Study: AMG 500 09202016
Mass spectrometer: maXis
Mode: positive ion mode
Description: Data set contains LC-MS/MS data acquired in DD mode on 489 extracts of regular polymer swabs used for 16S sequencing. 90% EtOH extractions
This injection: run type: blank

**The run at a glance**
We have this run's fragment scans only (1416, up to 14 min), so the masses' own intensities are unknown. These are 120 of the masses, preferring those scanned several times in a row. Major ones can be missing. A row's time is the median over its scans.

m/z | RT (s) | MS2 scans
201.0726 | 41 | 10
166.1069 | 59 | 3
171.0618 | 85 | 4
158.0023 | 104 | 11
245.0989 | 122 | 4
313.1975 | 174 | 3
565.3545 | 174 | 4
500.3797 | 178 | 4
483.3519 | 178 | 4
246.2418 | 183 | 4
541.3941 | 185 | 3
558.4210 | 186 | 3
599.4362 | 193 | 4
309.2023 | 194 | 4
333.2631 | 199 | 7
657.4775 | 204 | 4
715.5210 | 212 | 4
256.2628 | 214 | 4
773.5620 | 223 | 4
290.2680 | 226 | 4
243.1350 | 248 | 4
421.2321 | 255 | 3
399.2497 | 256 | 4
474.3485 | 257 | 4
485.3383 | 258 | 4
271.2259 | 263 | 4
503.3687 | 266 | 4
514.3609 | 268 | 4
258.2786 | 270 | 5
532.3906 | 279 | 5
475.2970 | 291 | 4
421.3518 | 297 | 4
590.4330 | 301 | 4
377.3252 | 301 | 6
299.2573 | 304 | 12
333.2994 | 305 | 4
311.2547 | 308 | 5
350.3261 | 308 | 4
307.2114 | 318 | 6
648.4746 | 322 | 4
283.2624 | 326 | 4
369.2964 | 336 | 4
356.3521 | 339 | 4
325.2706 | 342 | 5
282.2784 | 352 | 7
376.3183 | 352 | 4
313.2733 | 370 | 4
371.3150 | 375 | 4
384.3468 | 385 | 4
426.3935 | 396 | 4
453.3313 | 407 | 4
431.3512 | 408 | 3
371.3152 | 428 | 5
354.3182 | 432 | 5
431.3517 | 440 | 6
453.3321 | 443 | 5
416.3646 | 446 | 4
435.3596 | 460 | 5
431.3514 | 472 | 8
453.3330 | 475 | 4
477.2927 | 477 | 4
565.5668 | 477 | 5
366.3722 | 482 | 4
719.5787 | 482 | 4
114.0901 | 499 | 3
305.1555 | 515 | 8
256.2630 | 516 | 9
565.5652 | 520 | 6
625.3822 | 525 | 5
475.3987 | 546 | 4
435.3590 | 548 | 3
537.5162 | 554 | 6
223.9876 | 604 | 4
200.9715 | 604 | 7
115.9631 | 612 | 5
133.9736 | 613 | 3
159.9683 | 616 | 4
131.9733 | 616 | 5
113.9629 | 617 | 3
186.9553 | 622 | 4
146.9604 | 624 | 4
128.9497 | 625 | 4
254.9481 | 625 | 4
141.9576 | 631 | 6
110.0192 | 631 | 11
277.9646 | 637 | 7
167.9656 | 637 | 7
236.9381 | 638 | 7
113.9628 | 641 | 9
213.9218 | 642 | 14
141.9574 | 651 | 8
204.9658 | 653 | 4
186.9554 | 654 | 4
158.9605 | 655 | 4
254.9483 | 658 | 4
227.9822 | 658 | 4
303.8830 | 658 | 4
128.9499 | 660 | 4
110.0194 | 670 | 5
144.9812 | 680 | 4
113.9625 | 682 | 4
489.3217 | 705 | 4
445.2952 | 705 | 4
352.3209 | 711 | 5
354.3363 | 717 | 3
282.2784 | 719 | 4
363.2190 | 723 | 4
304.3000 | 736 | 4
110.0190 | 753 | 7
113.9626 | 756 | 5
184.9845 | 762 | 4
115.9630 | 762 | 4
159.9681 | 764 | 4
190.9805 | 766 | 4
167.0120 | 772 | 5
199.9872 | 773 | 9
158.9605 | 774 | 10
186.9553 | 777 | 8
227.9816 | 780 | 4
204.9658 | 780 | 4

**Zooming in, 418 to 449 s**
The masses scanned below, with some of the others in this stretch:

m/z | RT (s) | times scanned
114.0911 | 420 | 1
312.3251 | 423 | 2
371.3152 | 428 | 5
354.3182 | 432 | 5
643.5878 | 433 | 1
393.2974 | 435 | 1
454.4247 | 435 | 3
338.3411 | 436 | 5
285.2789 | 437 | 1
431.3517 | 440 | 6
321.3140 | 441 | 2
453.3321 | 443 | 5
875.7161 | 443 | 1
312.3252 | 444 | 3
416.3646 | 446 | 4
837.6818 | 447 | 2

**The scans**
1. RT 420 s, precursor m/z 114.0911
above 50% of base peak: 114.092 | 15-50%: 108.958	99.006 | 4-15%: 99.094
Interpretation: Ion formula C6H12NO+; adduct and structure open.

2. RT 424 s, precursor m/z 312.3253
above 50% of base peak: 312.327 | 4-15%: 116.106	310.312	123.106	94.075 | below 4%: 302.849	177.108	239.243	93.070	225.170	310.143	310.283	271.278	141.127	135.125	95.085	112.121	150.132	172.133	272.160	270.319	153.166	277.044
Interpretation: Best ion formula, uncertain: C20H42NO+.

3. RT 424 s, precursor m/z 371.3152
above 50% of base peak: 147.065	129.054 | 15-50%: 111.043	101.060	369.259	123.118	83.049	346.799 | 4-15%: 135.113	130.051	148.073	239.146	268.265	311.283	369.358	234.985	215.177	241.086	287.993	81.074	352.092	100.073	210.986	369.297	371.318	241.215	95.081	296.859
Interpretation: Ion formula C22H43O4+; adduct and structure open. Estimated probability 0.97.
Assigned peaks: 371.318: precursor; 241.215: C15H29O2+; 147.065: C6H11O4+; 129.054: C6H9O3+; 111.043: C6H7O2+; 101.060: C5H9O2+; 83.049: C5H7O+

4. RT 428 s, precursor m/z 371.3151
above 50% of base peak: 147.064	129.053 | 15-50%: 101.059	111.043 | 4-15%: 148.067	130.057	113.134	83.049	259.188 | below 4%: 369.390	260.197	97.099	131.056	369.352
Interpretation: [M+H]+ of C22H42O4, probably Di(2-ethylhexyl) adipate, CCCCC(CC)COC(=O)CCCCC(=O)OCC(CC)CCCC. Estimated probability 0.84.
Assigned peaks: 147.064: C6H11O4+; 111.043: C6H7O2+; 101.059: C5H9O2+; 83.049: C5H7O+
Possible structures for C22H42O4 [M+H]+ (probability): 0.84 Di(2-ethylhexyl) adipate, CCCCC(CC)COC(=O)CCCCC(=O)OCC(CC)CCCC; 0.16 other

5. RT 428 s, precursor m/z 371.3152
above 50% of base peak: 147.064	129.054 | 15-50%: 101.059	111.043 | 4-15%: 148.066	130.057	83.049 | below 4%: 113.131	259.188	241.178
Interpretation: C22H42O4, seen as [M+H]+. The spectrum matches Di(2-ethylhexyl) adipate, CCCCC(CC)COC(=O)CCCCC(=O)OCC(CC)CCCC (MSI level 2).
Assigned peaks: 259.188: C14H27O4+ (piece *OC(=O)CCCCC(=O)OCC(CC)CCCC); 241.178: C14H25O3+ (piece *C(=O)CCCCC(=O)OCC(CC)CCCC); 129.054: C6H9O3+; 111.043: C6H7O2+; 101.059: C5H9O2+

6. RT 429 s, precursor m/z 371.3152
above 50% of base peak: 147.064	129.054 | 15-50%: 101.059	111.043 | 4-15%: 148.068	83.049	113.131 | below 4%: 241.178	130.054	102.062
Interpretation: Di(2-ethylhexyl) adipate, C22H42O4, [M+H]+, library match (level 2). SMILES CCCCC(CC)COC(=O)CCCCC(=O)OCC(CC)CCCC.
Assigned peaks: 241.178: C14H25O3+ (piece *C(=O)CCCCC(=O)OCC(CC)CCCC); 147.064: C6H11O4+; 129.054: C6H9O3+; 111.043: C6H7O2+; 101.059: C5H9O2+

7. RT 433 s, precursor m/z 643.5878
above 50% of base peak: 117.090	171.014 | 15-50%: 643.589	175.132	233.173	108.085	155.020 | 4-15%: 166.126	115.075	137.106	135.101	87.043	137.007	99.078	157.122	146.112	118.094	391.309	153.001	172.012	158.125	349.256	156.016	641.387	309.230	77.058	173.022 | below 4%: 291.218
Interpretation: By mass alone: 135.101 C6H15O3+, 87.043 C4H7O2+.

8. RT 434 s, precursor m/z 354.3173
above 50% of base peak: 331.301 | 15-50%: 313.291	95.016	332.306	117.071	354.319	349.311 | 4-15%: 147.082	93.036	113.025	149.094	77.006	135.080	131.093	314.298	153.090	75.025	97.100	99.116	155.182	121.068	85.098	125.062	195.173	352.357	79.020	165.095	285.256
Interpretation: By mass alone: 99.116 C7H15+, 97.100 C7H13+.

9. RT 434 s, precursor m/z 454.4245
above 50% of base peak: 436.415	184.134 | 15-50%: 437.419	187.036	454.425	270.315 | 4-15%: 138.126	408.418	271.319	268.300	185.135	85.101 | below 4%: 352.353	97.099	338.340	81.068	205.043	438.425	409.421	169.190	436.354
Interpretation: Ion formula C28H56NO3+; adduct and structure open. This scan alone may not settle the call. Estimated probability 0.93.
Assigned peaks: 454.425: precursor; 436.415: C28H54NO2+; 408.418: C27H54NO+; 270.315: C18H40N+; 268.300: C18H38N+; 184.134: C10H18NO2+; 85.101: C6H13+

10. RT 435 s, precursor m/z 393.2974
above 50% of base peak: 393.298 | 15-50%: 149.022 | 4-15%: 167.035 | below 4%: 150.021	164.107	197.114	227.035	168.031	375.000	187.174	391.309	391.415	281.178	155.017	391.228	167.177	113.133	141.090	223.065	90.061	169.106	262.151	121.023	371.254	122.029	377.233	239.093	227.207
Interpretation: Best ion formula, uncertain: C24H41O4+. This scan alone may not settle the call.

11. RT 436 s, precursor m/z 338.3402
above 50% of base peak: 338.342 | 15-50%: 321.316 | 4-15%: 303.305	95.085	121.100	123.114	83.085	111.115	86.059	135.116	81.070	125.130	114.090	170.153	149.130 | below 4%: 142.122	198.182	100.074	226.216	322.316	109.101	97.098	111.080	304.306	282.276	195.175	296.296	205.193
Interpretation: Tentatively the lipid FA 22:1 amide (C22H43NO, [M+H]+). Estimated probability 0.70.
Assigned peaks: 338.342: precursor; 321.316: C22H41O+; 303.305: C22H39+; 296.296: C19H38NO+; 226.216: C14H28NO+; 195.175: C13H23O+; 170.153: C10H20NO+; 142.122: C8H16NO+; 135.116: C10H15+; 114.090: C6H12NO+; 111.080: C7H11O+; 109.101: C8H13+; 95.085: C7H11+; 86.059: C4H8NO+; 83.085: C6H11+; 81.070: C6H9+

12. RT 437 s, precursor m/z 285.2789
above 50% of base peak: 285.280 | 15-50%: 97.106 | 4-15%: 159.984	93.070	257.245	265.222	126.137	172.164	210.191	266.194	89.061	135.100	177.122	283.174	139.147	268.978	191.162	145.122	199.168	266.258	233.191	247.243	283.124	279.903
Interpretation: Best ion formula, uncertain: C18H37O2+.

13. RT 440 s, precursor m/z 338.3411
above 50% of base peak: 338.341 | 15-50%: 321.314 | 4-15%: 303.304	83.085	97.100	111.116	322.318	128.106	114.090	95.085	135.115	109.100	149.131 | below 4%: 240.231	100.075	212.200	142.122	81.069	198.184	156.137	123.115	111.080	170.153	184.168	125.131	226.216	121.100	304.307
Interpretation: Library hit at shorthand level: FA 22:1 amide | C22H43NO | [M+H]+.
Assigned peaks: 338.341: precursor; 321.314: C22H41O+; 303.304: C22H39+; 240.231: C15H30NO+; 226.216: C14H28NO+; 212.200: C13H26NO+; 198.184: C12H24NO+; 184.168: C11H22NO+; 170.153: C10H20NO+; 156.137: C9H18NO+; 149.131: C11H17+; 142.122: C8H16NO+; 125.131: C9H17+; 121.100: C9H13+; 114.090: C6H12NO+; 111.116: C8H15+; 111.080: C7H11O+; 109.100: C8H13+; 100.075: C5H10NO+; 97.100: C7H13+; 95.085: C7H11+; 83.085: C6H11+; 81.069: C6H9+

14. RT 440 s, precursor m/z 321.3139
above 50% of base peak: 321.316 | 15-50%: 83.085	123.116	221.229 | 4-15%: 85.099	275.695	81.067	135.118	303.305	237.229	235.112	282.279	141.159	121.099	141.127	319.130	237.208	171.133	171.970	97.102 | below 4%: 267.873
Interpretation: Best ion formula, uncertain: C22H41O+. This scan alone may not settle the call.

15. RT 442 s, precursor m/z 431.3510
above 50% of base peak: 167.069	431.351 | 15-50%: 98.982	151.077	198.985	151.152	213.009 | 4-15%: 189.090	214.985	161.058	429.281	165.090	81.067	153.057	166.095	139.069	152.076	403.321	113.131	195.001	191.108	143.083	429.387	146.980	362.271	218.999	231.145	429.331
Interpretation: Best ion formula, uncertain: C28H47O3+.

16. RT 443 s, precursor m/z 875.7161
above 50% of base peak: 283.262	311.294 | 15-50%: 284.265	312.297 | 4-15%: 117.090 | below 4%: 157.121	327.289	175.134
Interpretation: Tentatively CCCCCCCCCCCCCCCCCC(=O)OCCOCCOCCOCCOCCOCCOCCOCCOC(=O)CCCCCCCCCCCCCCC or a related isomer (C50H98O11, [M+H]+). Estimated probability 0.51.
Assigned peaks: 311.294: C20H39O2+; 283.262: C18H35O2+; 117.090: C6H13O2+
Possible structures for C50H98O11 [M+H]+ (probability): 0.40 CCCCCCCCCCCCCCCCCC(=O)OCCOCCOCCOCCOCCOCCOCCOCCOC(=O)CCCCCCCCCCCCCCC; 0.60 other

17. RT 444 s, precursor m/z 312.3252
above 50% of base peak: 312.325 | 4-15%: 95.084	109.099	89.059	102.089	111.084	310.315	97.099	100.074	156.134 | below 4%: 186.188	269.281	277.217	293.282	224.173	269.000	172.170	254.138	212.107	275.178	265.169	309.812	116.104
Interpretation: Best ion formula, uncertain: C20H42NO+.

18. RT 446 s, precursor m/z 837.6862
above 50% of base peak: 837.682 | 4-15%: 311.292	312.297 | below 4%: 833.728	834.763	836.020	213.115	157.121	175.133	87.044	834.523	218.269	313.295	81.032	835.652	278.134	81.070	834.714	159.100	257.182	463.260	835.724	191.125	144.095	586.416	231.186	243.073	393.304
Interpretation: By mass alone: 87.044 C4H7O2+, 81.070 C6H9+.

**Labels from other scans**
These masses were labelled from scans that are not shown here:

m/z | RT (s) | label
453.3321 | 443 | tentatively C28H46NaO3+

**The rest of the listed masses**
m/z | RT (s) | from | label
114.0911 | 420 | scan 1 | probably C6H12NO+
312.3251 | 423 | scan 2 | tentatively C20H42NO+
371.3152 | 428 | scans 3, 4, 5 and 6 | likely Di(2-ethylhexyl) adipate, C22H42O4 [M+H]+, usually a lab contaminant
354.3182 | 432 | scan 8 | not assigned
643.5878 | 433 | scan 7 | not assigned
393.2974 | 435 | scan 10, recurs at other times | tentatively C24H41O4+ (perhaps background, or a peak's tail)
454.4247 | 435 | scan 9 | probably C28H56NO3+
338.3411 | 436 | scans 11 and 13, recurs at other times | putatively FA 22:1 amide, C22H43NO [M+H]+, usually a lab contaminant (perhaps background, or a peak's tail)
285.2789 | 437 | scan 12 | tentatively C18H37O2+
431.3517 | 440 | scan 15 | tentatively C28H47O3+
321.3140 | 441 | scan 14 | tentatively C22H41O+
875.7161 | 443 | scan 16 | tentatively CCCCCCCCCCCCCCCCCC(=O)OCCOCCOCCOCCOCCOCCOCCOCCOC(=O)CCCCCCCCCCCCCCC or an isomer, C50H98O11 [M+H]+, usually a lab contaminant
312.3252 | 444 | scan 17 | tentatively C20H42NO+
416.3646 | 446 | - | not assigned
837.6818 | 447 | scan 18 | not assigned